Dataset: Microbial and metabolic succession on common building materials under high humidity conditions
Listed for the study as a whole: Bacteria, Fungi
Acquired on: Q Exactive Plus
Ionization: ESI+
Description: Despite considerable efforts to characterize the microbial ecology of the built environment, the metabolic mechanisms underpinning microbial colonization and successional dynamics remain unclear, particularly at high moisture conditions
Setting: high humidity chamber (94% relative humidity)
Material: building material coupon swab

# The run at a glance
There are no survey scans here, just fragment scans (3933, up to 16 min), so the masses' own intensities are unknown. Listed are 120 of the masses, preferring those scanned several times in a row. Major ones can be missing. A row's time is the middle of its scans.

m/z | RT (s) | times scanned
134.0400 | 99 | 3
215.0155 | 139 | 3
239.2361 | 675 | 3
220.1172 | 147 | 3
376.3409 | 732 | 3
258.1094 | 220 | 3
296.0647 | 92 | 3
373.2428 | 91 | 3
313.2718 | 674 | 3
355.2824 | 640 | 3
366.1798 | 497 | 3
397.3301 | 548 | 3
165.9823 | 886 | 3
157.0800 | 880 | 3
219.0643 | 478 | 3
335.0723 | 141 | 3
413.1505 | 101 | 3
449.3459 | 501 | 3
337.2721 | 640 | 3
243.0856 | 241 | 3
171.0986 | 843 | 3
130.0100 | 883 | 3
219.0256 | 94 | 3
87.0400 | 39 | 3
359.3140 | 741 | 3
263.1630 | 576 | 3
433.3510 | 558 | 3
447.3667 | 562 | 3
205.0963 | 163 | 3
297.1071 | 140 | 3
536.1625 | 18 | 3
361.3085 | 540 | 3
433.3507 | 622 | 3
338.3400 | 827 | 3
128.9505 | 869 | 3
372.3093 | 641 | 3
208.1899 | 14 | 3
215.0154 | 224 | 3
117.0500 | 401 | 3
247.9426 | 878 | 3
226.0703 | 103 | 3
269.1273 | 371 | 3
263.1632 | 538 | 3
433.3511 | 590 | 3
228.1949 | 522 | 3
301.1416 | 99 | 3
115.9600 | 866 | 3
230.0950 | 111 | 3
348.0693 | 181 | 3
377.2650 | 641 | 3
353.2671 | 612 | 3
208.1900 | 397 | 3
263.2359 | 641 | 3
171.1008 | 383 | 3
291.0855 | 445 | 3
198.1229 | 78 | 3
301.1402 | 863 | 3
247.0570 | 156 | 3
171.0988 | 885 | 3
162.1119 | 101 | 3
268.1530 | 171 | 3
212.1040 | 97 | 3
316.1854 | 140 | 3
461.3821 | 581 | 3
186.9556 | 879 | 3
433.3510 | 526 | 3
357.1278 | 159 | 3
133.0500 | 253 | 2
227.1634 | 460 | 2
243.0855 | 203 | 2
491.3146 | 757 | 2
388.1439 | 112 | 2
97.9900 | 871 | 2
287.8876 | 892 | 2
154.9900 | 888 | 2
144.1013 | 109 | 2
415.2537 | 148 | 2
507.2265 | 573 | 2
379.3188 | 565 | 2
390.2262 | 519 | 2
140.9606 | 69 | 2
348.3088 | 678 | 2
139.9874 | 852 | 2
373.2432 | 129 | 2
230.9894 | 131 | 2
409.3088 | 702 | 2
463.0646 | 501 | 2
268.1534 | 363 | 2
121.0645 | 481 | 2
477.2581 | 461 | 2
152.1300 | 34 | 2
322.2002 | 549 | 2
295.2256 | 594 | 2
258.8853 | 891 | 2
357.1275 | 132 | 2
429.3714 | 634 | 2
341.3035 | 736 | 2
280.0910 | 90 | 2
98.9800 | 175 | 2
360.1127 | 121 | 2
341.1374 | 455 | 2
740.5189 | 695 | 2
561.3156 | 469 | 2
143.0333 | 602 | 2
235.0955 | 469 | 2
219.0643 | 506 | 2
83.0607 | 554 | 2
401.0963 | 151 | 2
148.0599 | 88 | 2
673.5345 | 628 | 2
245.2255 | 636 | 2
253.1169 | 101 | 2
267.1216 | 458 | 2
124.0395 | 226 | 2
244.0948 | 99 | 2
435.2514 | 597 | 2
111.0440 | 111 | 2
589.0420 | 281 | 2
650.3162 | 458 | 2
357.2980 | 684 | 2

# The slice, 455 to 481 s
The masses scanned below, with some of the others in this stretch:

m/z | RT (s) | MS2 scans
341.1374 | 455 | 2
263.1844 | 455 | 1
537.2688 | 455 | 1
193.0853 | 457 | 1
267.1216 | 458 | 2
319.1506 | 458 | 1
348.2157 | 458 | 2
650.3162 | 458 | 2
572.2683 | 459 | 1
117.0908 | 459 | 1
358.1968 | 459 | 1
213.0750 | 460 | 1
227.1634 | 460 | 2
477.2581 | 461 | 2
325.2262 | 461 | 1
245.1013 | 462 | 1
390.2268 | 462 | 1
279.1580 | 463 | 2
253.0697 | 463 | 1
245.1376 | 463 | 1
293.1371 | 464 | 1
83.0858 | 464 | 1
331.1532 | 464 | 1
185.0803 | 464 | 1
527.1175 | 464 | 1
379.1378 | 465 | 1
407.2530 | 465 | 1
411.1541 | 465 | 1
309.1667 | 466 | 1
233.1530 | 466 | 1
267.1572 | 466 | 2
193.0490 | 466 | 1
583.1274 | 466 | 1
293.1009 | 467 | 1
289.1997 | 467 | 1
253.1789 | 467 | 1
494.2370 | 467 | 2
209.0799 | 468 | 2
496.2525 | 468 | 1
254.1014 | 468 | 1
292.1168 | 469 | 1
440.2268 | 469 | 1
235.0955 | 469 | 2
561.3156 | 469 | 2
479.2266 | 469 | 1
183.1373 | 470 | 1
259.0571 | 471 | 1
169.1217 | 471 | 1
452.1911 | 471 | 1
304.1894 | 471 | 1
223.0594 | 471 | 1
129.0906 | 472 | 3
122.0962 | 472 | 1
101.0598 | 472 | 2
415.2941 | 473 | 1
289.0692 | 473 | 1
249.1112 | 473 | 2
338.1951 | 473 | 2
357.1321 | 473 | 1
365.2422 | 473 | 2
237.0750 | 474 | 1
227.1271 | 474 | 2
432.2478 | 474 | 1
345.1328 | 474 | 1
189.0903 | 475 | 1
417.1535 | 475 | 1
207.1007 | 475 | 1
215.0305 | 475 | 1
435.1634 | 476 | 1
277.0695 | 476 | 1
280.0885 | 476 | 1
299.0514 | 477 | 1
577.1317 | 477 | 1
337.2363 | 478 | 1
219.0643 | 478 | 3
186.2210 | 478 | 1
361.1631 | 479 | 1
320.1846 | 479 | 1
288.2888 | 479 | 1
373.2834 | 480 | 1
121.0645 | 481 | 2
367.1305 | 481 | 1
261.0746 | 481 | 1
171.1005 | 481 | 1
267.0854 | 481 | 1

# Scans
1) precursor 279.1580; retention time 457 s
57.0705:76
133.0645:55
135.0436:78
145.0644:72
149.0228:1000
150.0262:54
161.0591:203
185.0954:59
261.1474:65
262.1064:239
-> C16H23O4+; most likely C16H22O4 as [M+H]+. No structure assigned. (p = 0.92).
Annotated peaks:
  m/z 57.0705 C4H9+
  m/z 133.0645 C9H9O+
  m/z 135.0436 C8H7O2+
  m/z 145.0644 C10H9O+
  m/z 149.0228 C8H5O3+
  m/z 161.0591 C10H9O2+
  m/z 185.0954 C13H13O+
  m/z 261.1474 C16H21O3+ loss of H2O

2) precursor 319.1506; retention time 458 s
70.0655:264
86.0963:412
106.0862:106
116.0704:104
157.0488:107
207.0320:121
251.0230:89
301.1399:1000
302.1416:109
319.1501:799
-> Neutral losses: H2O to 301.1399. Small ions: 116.0704 C5H10NO2+, 106.0862 C4H12NO2+, 86.0963 C5H12N+, 70.0655 C4H8N+. No formula scored well. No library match.

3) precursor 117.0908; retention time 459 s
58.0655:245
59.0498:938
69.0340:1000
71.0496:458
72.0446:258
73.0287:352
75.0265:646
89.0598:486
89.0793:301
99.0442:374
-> The ion is C6H13O2+. (p = 0.97).
Annotated peaks:
  m/z 59.0498 C3H7O+ loss of C3H6O
  m/z 69.0340 C4H5O+
  m/z 71.0496 C4H7O+ loss of C2H6O
  m/z 73.0287 C3H5O2+ loss of C3H8
  m/z 89.0598 C4H9O2+ loss of C2H4

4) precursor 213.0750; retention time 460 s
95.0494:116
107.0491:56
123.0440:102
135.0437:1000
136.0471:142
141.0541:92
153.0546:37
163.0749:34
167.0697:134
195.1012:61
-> The ion is C10H13O5+. (p = 1.00).
Annotated peaks:
  m/z 95.0494 C6H7O+
  m/z 107.0491 C7H7O+
  m/z 123.0440 C7H7O2+ loss of C3H6O3
  m/z 135.0437 C8H7O2+ loss of C2H6O3
  m/z 141.0541 C7H9O3+ loss of C3H4O2
  m/z 167.0697 C9H11O3+ loss of CH2O2

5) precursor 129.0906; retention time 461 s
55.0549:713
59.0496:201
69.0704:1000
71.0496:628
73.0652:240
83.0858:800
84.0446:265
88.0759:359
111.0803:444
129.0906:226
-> C7H13O2+; most likely C7H12O2 as [M+H]+. No structure assigned. (p = 0.92).
Annotated peaks:
  m/z 55.0549 C4H7+ loss of C3H6O2
  m/z 59.0496 C3H7O+ loss of C4H6O
  m/z 69.0704 C5H9+ loss of C2H4O2
  m/z 71.0496 C4H7O+ loss of C3H6O
  m/z 73.0652 C4H9O+ loss of C3H4O
  m/z 83.0858 C6H11+ loss of CH2O2
  m/z 111.0803 C7H11O+ loss of H2O
  m/z 129.0906 C7H13O2+ precursor

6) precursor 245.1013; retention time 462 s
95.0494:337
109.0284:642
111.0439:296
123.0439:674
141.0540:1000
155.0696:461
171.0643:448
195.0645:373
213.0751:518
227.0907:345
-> C11H17O6+; most likely C11H16O6 as [M+H]+. No structure assigned. (p = 0.89).
Annotated peaks:
  m/z 95.0494 C6H7O+
  m/z 109.0284 C6H5O2+
  m/z 111.0439 C6H7O2+
  m/z 123.0439 C7H7O2+
  m/z 141.0540 C7H9O3+
  m/z 155.0696 C8H11O3+ loss of C3H6O3
  m/z 171.0643 C8H11O4+ loss of C3H6O2
  m/z 195.0645 C10H11O4+
  m/z 213.0751 C10H13O5+ loss of CH4O
  m/z 227.0907 C11H15O5+ loss of H2O

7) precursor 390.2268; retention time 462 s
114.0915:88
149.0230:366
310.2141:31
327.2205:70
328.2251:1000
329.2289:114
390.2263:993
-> The ion is best explained as C22H32NO5+.
Annotated peaks:
  m/z 114.0915 C6H12NO+
  m/z 149.0230 C8H5O3+
  m/z 328.2251 C21H30NO2+ loss of CH2O3
  m/z 390.2263 C22H32NO5+ precursor

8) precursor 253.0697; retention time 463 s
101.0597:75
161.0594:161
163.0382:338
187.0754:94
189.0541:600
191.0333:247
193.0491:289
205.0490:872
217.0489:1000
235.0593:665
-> C12H13O6+; most likely C12H12O6 as [M+H]+. No structure assigned. (p = 0.95).
Candidates for C12H12O6 [M+H]+, with the chance of each:
  Desmethyldiaportinol, O=c1oc(CC(O)CO)cc2cc(O)cc(O)c12, p=10%
  other, p=90%
Annotated peaks:
  m/z 101.0597 C5H9O2+
  m/z 161.0594 C10H9O2+ loss of C2H4O4
  m/z 163.0382 C9H7O3+ loss of C3H6O3
  m/z 189.0541 C11H9O3+ loss of CH2O2 + H2O
  m/z 191.0333 C10H7O4+ loss of C2H6O2
  m/z 193.0491 C10H9O4+ loss of C2H4O2
  m/z 205.0490 C11H9O4+ loss of CH4O2
  m/z 217.0489 C12H9O4+ loss of 2 H2O
  m/z 235.0593 C12H11O5+ loss of H2O

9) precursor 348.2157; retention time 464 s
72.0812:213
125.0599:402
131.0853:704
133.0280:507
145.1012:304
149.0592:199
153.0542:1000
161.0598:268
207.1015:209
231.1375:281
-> The ion is C20H30NO4+. (p = 0.99).
Annotated peaks:
  m/z 72.0812 C4H10N+
  m/z 125.0599 C7H9O2+
  m/z 131.0853 C10H11+
  m/z 133.0280 C8H5O2+
  m/z 145.1012 C11H13+
  m/z 149.0592 C9H9O2+
  m/z 153.0542 C8H9O3+
  m/z 161.0598 C10H9O2+
  m/z 207.1015 C12H15O3+
  m/z 231.1375 C15H19O2+

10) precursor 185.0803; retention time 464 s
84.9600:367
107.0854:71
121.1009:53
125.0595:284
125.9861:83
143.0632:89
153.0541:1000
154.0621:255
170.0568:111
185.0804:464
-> C9H13O4+; most likely C9H12O4 as [M+H]+. No structure assigned. (p = 0.97).
Annotated peaks:
  m/z 107.0854 C8H11+ loss of CH2O4
  m/z 125.0595 C7H9O2+ loss of C2H4O2
  m/z 153.0541 C8H9O3+ loss of CH4O
  m/z 154.0621 C8H10O3+•
  m/z 170.0568 C8H10O4+•
  m/z 185.0804 C9H13O4+ precursor

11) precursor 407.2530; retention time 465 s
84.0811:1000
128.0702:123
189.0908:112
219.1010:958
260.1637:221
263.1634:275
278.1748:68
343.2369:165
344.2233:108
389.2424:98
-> C22H35N2O5+; most likely C22H34N2O5 as [M+H]+. No structure assigned. (p = 0.72).
Annotated peaks:
  m/z 84.0811 C5H10N+
  m/z 128.0702 C6H10NO2+
  m/z 189.0908 C12H13O2+
  m/z 219.1010 C13H15O3+
  m/z 260.1637 C16H22NO2+
  m/z 263.1634 C16H23O3+
  m/z 278.1748 C16H24NO3+
  m/z 343.2369 C21H31N2O2+ loss of CH2O2 + H2O
  m/z 344.2233 C21H30NO3+ loss of CH5NO2
  m/z 389.2424 C22H33N2O4+ loss of H2O

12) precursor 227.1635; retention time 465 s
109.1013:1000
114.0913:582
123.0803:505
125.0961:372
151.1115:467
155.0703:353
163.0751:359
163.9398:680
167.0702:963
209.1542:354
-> C13H23O3+; most likely C13H22O3 as [M+H]+. No structure assigned. (p = 0.93).
Annotated peaks:
  m/z 109.1013 C8H13+
  m/z 123.0803 C8H11O+
  m/z 125.0961 C8H13O+
  m/z 151.1115 C10H15O+ loss of C3H8O2
  m/z 155.0703 C8H11O3+ loss of C5H12
  m/z 209.1542 C13H21O2+ loss of H2O

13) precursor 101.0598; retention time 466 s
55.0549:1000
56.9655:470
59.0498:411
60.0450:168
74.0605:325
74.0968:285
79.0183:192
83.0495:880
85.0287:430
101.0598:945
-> C5H9O2+; most likely C5H8O2 as [M+H]+. No structure assigned. (p = 0.98).
Candidates for C5H8O2 [M+H]+, with the chance of each:
  Acetylacetone, CC(=O)CC(C)=O, p=35%
  4-Oxopentanal, CC(=O)CCC=O, p=10%
  Glutaraldehyde, O=CCCCC=O, p=9%
  other, p=46%
Annotated peaks:
  m/z 55.0549 C4H7+ loss of CH2O2
  m/z 59.0498 C3H7O+ loss of C2H2O
  m/z 83.0495 C5H7O+ loss of H2O
  m/z 85.0287 C4H5O2+ loss of CH4
  m/z 101.0598 C5H9O2+ precursor

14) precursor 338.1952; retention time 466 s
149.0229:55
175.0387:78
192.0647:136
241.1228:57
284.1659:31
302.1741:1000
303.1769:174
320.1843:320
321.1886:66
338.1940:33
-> C18H28NO5+; most likely C18H27NO5 as [M+H]+. No structure assigned. (p = 0.96).
Annotated peaks:
  m/z 149.0229 C8H5O3+
  m/z 175.0387 C10H7O3+
  m/z 192.0647 C10H10NO3+
  m/z 241.1228 C16H17O2+
  m/z 302.1741 C18H24NO3+ loss of 2 H2O
  m/z 320.1843 C18H26NO4+ loss of H2O
  m/z 338.1940 C18H28NO5+ precursor

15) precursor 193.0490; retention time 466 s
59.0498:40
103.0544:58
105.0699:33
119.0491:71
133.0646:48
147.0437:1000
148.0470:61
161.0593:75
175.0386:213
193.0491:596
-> The ion is C10H9O4+. (p = 1.00).
Annotated peaks:
  m/z 103.0544 C8H7+ loss of C2H2O4
  m/z 119.0491 C8H7O+ loss of C2H2O3
  m/z 147.0437 C9H7O2+ loss of CH2O2
  m/z 175.0386 C10H7O3+ loss of H2O
  m/z 193.0491 C10H9O4+ precursor

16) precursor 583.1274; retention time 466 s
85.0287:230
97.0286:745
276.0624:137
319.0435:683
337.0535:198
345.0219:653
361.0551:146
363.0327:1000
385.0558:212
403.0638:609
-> Best ion formula, uncertain: C25H27O16+. (p = 0.82).
Annotated peaks:
  m/z 85.0287 C4H5O2+
  m/z 97.0286 C5H5O2+
  m/z 276.0624 C14H12O6+•
  m/z 319.0435 C15H11O8+
  m/z 337.0535 C15H13O9+
  m/z 345.0219 C16H9O9+
  m/z 361.0551 C17H13O9+
  m/z 363.0327 C16H11O10+
  m/z 385.0558 C19H13O9+
  m/z 403.0638 C19H15O10+

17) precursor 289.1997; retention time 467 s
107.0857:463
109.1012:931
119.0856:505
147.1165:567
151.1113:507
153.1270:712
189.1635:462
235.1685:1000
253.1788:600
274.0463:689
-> C15H29O5+; most likely C15H28O5 as [M+H]+. No structure assigned. (p = 0.93).
Annotated peaks:
  m/z 107.0857 C8H11+
  m/z 109.1012 C8H13+
  m/z 119.0856 C9H11+
  m/z 147.1165 C11H15+
  m/z 151.1113 C10H15O+
  m/z 153.1270 C10H17O+
  m/z 189.1635 C14H21+
  m/z 235.1685 C15H23O2+ loss of 3 H2O
  m/z 253.1788 C15H25O3+ loss of 2 H2O

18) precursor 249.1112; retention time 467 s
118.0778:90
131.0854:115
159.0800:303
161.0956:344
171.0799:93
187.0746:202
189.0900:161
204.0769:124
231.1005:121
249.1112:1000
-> The ion is C14H17O4+. (p = 1.00).
Annotated peaks:
  m/z 118.0778 C9H10+•
  m/z 131.0854 C10H11+
  m/z 159.0800 C11H11O+ loss of C3H6O3
  m/z 161.0956 C11H13O+ loss of C3H4O3
  m/z 171.0799 C12H11O+ loss of C2H6O3
  m/z 187.0746 C12H11O2+ loss of C2H6O2
  m/z 189.0900 C12H13O2+ loss of C2H4O2
  m/z 204.0769 C12H12O3+•
  m/z 231.1005 C14H15O3+ loss of H2O
  m/z 249.1112 C14H17O4+ precursor

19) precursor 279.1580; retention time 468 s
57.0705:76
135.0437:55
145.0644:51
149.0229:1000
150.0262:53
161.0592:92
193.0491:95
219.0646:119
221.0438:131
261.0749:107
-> C16H23O4+; most likely C16H22O4 as [M+H]+. No structure assigned. (p = 1.00).
Candidates for C16H22O4 [M+H]+, with the chance of each:
  Dibutyl phthalate, CCCCOC(=O)c1ccccc1C(=O)OCCCC, p=46%
  Diisobutyl phthalate, CC(C)COC(=O)c1ccccc1C(=O)OCC(C)C, p=8%
  other, p=46%
Annotated peaks:
  m/z 57.0705 C4H9+
  m/z 135.0437 C8H7O2+
  m/z 145.0644 C10H9O+
  m/z 149.0229 C8H5O3+
  m/z 161.0592 C10H9O2+
  m/z 193.0491 C10H9O4+ loss of C6H14

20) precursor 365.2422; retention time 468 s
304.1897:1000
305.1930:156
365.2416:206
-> C20H33N2O4+; most likely C20H32N2O4 as [M+H]+. No structure assigned. (p = 0.81).
Annotated peaks:
  m/z 304.1897 C18H26NO3+ loss of C2H7NO
  m/z 365.2416 C20H33N2O4+ precursor

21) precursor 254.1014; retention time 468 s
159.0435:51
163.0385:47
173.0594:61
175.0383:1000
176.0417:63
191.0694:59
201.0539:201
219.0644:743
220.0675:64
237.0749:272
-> C12H16NO5+; most likely C12H12O5 as [M+NH4]+. No structure assigned. (p = 1.00).
Annotated peaks:
  m/z 159.0435 C10H7O2+
  m/z 163.0385 C9H7O3+ loss of C3H9NO2
  m/z 173.0594 C11H9O2+
  m/z 175.0383 C10H7O3+
  m/z 191.0694 C11H11O3+ loss of CH5NO2
  m/z 201.0539 C12H9O3+ loss of 2 H2O + NH3
  m/z 219.0644 C12H11O4+ loss of H2O + NH3
  m/z 237.0749 C12H13O5+ loss of NH3

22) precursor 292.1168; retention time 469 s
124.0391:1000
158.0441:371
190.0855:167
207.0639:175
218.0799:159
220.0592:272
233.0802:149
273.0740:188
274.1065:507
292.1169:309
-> The ion is C15H18NO5+. (p = 0.98).
Annotated peaks:
  m/z 124.0391 C6H6NO2+
  m/z 158.0441 C6H8NO4+
  m/z 190.0855 C11H12NO2+
  m/z 207.0639 C11H11O4+ loss of C4H7NO
  m/z 218.0799 C12H12NO3+ loss of C3H6O2
  m/z 220.0592 C11H10NO4+ loss of C4H8O
  m/z 233.0802 C13H13O4+ loss of C2H5NO
  m/z 274.1065 C15H16NO4+ loss of H2O
  m/z 292.1169 C15H18NO5+ precursor

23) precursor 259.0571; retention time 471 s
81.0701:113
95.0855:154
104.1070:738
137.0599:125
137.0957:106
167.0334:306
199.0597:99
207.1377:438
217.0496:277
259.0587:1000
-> Appears at about the same time as scan 21, and together they fit one molecule, C12H12O5, as [M+NH4]+ there and [M+Na]+ here. The ion is then C12H12NaO5+.

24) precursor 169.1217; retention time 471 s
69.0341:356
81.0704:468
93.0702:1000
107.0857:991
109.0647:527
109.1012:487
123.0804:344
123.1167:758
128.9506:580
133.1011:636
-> The ion is C10H17O2+. (p = 1.00).
Annotated peaks:
  m/z 69.0341 C4H5O+
  m/z 81.0704 C6H9+ loss of C4H8O2
  m/z 93.0702 C7H9+ loss of C3H8O2
  m/z 107.0857 C8H11+ loss of C2H6O2
  m/z 109.0647 C7H9O+ loss of C3H8O
  m/z 109.1012 C8H13+ loss of C2H4O2
  m/z 123.0804 C8H11O+ loss of C2H6O
  m/z 123.1167 C9H15+ loss of CH2O2
  m/z 133.1011 C10H13+ loss of 2 H2O

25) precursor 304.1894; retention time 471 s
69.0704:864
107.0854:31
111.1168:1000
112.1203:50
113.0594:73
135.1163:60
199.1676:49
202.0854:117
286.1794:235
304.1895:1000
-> The ion is C18H26NO3+. (p = 0.99).
Annotated peaks:
  m/z 69.0704 C5H9+
  m/z 111.1168 C8H15+
  m/z 113.0594 C6H9O2+
  m/z 135.1163 C10H15+
  m/z 202.0854 C12H12NO2+
  m/z 286.1794 C18H24NO2+ loss of H2O
  m/z 304.1895 C18H26NO3+ precursor

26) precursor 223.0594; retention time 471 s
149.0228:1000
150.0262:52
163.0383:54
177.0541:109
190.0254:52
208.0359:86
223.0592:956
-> C11H11O5+; most likely C11H10O5 as [M+H]+. No structure assigned. (p = 0.93).
Candidates for C11H10O5 [M+H]+, with the chance of each:
  ethyl 2-(1,3-benzodioxol-5-yl)-2-oxoacetate, CCOC(=O)C(=O)c1ccc2c(c1)OCO2, p=5%
  2-(2-oxopropoxycarbonyl)benzoic acid, CC(=O)COC(=O)c1ccccc1C(=O)O, p=4%
  2-(oxiran-2-ylmethoxycarbonyl)benzoic acid, O=C(O)c1ccccc1C(=O)OCC1CO1, p=3%
  other, p=88%
Annotated peaks:
  m/z 149.0228 C8H5O3+ loss of C3H6O2
  m/z 163.0383 C9H7O3+ loss of C2H4O2
  m/z 177.0541 C10H9O3+ loss of CH2O2
  m/z 223.0592 C11H11O5+ precursor

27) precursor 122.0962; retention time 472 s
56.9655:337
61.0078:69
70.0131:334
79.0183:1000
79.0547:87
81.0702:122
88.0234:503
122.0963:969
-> The ion is C8H12N+. A better scan would help confirm this. Some main peaks are unassigned, so the spectrum may be mixed.

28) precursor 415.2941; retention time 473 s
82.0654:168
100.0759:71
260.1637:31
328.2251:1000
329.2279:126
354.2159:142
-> Best ion formula, uncertain: C25H39N2O3+. (p = 0.61).
Annotated peaks:
  m/z 82.0654 C5H8N+
  m/z 100.0759 C5H10NO+
  m/z 328.2251 C21H30NO2+ loss of C4H9NO

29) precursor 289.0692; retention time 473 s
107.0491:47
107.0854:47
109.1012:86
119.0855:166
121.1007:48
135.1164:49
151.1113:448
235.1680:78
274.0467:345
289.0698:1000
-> The ion is C15H13O6+. A better scan would help confirm this.

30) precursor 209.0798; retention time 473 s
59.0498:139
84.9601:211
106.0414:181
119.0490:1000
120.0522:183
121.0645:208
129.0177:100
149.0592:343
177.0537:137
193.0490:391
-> The ion is C11H13O4+. (p = 0.99).
Annotated peaks:
  m/z 59.0498 C3H7O+
  m/z 106.0414 C7H6O+•
  m/z 119.0490 C8H7O+ loss of C3H6O3
  m/z 121.0645 C8H9O+ loss of C3H4O3
  m/z 129.0177 C5H5O4+ loss of C6H8
  m/z 149.0592 C9H9O2+ loss of C2H4O2
  m/z 177.0537 C10H9O3+ loss of CH4O
  m/z 193.0490 C10H9O4+ loss of CH4

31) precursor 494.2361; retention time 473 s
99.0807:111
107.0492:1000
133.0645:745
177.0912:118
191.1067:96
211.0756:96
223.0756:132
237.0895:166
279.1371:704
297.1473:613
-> C25H36NO9+; most likely C25H32O9 as [M+NH4]+. No structure assigned. (p = 0.99).
Annotated peaks:
  m/z 99.0807 C6H11O+
  m/z 107.0492 C7H7O+
  m/z 133.0645 C9H9O+
  m/z 177.0912 C11H13O2+
  m/z 191.1067 C12H15O2+
  m/z 211.0756 C14H11O2+
  m/z 223.0756 C15H11O2+
  m/z 237.0895 C16H13O2+
  m/z 297.1473 C19H21O3+

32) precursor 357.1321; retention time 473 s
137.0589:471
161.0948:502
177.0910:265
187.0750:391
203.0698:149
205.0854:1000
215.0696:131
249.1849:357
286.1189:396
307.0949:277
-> The ion is C20H21O6+. (p = 0.94).
Candidates for C20H20O6 [M+H]+, with the chance of each:
  Pluviatilol, COc1cc(C2OCC3C(c4ccc5c(c4)OCO5)OCC23)ccc1O, p=17%
  Conidendrin, COc1cc(C2c3cc(O)c(OC)cc3CC3C(=O)OCC32)ccc1O, p=14%
  other, p=69%
Annotated peaks:
  m/z 137.0589 C8H9O2+
  m/z 177.0910 C11H13O2+
  m/z 187.0750 C12H11O2+
  m/z 203.0698 C12H11O3+
  m/z 205.0854 C12H13O3+
  m/z 215.0696 C13H11O3+
  m/z 286.1189 C17H18O4+•
  m/z 307.0949 C19H15O4+

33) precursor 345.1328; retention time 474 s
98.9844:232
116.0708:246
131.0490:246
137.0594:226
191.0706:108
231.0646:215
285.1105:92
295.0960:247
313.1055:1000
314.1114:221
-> C19H21O6+; most likely C19H20O6 as [M+H]+. No structure assigned. (p = 0.73).
Annotated peaks:
  m/z 131.0490 C9H7O+
  m/z 137.0594 C8H9O2+
  m/z 191.0706 C11H11O3+
  m/z 231.0646 C13H11O4+
  m/z 285.1105 C17H17O4+ loss of C2H4O2
  m/z 295.0960 C18H15O4+
  m/z 313.1055 C18H17O5+ loss of CH4O

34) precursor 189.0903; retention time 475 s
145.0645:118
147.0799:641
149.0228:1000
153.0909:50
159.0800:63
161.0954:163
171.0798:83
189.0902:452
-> The ion is C12H13O2+.

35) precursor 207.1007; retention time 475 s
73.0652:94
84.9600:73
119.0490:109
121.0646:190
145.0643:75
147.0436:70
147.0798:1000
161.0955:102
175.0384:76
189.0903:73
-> The ion is C12H15O3+. (p = 0.99).
Annotated peaks:
  m/z 73.0652 C4H9O+
  m/z 119.0490 C8H7O+ loss of C4H8O2
  m/z 121.0646 C8H9O+ loss of C4H6O2
  m/z 145.0643 C10H9O+ loss of C2H6O2
  m/z 147.0436 C9H7O2+ loss of C3H8O
  m/z 147.0798 C10H11O+ loss of C2H4O2
  m/z 161.0955 C11H13O+ loss of CH2O2
  m/z 189.0903 C12H13O2+ loss of H2O

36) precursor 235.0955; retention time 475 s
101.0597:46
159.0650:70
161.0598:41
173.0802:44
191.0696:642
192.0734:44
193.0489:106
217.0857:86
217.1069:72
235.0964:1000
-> The ion is C13H15O4+. (p = 1.00).
Annotated peaks:
  m/z 101.0597 C5H9O2+
  m/z 159.0650 C7H11O4+ loss of C6H4
  m/z 161.0598 C10H9O2+ loss of C3H6O2
  m/z 191.0696 C11H11O3+ loss of C2H4O
  m/z 193.0489 C10H9O4+ loss of C3H6
  m/z 217.0857 C13H13O3+ loss of H2O
  m/z 235.0964 C13H15O4+ precursor

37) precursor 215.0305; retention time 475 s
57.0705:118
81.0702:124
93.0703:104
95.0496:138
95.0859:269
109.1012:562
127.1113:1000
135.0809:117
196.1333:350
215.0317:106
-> The ion is C10H8NaO4+. Another ion of the same compound would help confirm this. Some main peaks are unassigned, so the spectrum may be mixed.

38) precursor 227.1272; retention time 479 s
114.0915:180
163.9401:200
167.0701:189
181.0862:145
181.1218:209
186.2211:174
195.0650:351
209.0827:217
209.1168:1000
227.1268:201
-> C12H19O4+; most likely C12H18O4 as [M+H]+. No structure assigned. (p = 0.93).
Annotated peaks:
  m/z 167.0701 C9H11O3+ loss of C3H8O
  m/z 181.0862 C10H13O3+ loss of C2H6O
  m/z 181.1218 C11H17O2+ loss of CH2O2
  m/z 209.1168 C12H17O3+ loss of H2O
  m/z 227.1268 C12H19O4+ precursor

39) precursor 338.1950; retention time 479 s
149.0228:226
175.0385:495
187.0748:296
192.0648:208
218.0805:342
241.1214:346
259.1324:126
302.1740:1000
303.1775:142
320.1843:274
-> C18H28NO5+; most likely C18H27NO5 as [M+H]+. No structure assigned. (p = 0.95).
Annotated peaks:
  m/z 149.0228 C8H5O3+
  m/z 175.0385 C10H7O3+
  m/z 192.0648 C10H10NO3+
  m/z 241.1214 C16H17O2+
  m/z 259.1324 C16H19O3+
  m/z 302.1740 C18H24NO3+ loss of 2 H2O
  m/z 320.1843 C18H26NO4+ loss of H2O

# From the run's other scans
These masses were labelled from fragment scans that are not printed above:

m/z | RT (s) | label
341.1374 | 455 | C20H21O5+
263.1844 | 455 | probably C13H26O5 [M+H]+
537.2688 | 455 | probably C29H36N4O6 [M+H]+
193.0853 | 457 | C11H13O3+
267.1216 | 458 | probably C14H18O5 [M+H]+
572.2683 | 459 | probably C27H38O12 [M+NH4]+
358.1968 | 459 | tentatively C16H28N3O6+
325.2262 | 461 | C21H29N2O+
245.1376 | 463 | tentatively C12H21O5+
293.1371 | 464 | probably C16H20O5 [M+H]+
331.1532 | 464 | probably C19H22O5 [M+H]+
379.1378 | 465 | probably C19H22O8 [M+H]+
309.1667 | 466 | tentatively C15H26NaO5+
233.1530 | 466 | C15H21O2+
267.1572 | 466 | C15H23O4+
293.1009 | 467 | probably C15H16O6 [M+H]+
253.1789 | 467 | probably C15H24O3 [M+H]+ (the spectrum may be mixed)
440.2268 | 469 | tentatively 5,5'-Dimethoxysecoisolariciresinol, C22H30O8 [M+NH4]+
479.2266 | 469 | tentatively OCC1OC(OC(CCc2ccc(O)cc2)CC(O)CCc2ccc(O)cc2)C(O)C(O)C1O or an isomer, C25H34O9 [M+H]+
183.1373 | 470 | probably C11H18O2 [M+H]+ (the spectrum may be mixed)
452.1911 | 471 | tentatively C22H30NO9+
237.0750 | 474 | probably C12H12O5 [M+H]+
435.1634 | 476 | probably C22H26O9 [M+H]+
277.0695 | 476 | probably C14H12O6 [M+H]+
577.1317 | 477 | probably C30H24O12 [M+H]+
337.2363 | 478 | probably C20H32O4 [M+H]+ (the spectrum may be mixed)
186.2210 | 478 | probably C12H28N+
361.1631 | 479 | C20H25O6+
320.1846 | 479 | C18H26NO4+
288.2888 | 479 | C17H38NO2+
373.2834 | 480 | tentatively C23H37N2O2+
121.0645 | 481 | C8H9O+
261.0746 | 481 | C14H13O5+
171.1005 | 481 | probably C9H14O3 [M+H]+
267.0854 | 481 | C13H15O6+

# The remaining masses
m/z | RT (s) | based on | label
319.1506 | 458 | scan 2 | no label
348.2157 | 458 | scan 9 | C20H30NO4+
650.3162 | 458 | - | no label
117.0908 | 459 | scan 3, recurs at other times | C6H13O2+ (perhaps background, or a peak's tail)
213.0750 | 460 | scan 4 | C10H13O5+
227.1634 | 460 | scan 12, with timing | probably [M+H-2H2O]+ of the molecule that gives 263.1844 (C13H26O5)
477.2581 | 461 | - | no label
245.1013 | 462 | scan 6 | probably C11H16O6 [M+H]+
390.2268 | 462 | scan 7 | C22H32NO5+
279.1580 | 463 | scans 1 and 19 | probably C16H22O4 [M+H]+
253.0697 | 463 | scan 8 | probably C12H12O6 [M+H]+
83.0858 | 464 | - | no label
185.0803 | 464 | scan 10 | probably C9H12O4 [M+H]+
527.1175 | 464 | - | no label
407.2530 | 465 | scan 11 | probably C22H34N2O5 [M+H]+
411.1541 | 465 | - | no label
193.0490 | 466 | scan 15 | C10H9O4+
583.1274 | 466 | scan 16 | tentatively C25H27O16+
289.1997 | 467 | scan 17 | probably C15H28O5 [M+H]+
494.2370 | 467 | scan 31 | probably C25H32O9 [M+NH4]+
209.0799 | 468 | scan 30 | C11H13O4+
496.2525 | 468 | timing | probably [M+NH4]+ of the molecule that gives 479.2266 (C25H34O9)
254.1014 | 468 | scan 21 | probably C12H12O5 [M+NH4]+
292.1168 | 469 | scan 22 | C15H18NO5+
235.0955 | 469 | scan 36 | C13H15O4+
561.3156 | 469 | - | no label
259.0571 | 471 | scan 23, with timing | probably [M+Na]+ of the molecule that gives 254.1014 (C12H12O5)
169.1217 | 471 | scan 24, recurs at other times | C10H17O2+ (perhaps background, or a peak's tail)
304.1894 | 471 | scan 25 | C18H26NO3+
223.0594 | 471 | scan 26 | probably C11H10O5 [M+H]+
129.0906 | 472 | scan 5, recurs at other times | probably C7H12O2 [M+H]+ (perhaps background, or a peak's tail)
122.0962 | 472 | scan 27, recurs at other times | probably C8H12N+ (the spectrum may be mixed) (perhaps background, or a peak's tail)
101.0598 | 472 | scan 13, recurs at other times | probably C5H8O2 [M+H]+ (perhaps background, or a peak's tail)
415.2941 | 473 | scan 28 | tentatively C25H39N2O3+
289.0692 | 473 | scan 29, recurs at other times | probably C15H13O6+ (perhaps background, or a peak's tail)
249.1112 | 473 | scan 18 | C14H17O4+
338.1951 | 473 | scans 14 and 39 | probably C18H27NO5 [M+H]+
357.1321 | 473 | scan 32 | C20H21O6+
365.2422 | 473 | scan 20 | probably C20H32N2O4 [M+H]+
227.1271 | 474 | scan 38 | probably C12H18O4 [M+H]+
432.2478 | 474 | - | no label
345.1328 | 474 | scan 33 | probably C19H20O6 [M+H]+
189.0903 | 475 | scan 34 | probably C12H13O2+
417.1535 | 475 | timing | probably [M+H-H2O]+ of the molecule that gives 435.1634 (C22H26O9)
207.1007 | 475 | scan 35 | C12H15O3+
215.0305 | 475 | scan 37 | probably C10H8NaO4+ (the spectrum may be mixed)
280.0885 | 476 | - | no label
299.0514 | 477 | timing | probably [M+Na]+ of the molecule that gives 277.0695 (C14H12O6)
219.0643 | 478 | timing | probably [M+H-H2O]+ of the molecule that gives 237.0750 (C12H12O5)
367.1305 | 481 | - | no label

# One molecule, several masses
- At 455 s, 2 masses probably come from one molecule, C13H26O5: 263.1844 [M+H]+ and 227.1634 [M+H-2H2O]+.
- At 468 s, 2 masses probably come from one molecule, C12H12O5: 254.1014 [M+NH4]+ and 259.0571 [M+Na]+.
- At 469 s, 2 masses probably come from one molecule, tentatively OCC1OC(OC(CCc2ccc(O)cc2)CC(O)CCc2ccc(O)cc2)C(O)C(O)C1O or an isomer (C25H34O9): 479.2266 [M+H]+ and 496.2525 [M+NH4]+.
- At 474 s, 2 masses probably come from one molecule, C12H12O5: 237.0750 [M+H]+ and 219.0643 [M+H-H2O]+.
- At 476 s, 2 masses probably come from one molecule, C22H26O9: 435.1634 [M+H]+ and 417.1535 [M+H-H2O]+.
- At 476 s, 2 masses probably come from one molecule, C14H12O6: 277.0695 [M+H]+ and 299.0514 [M+Na]+.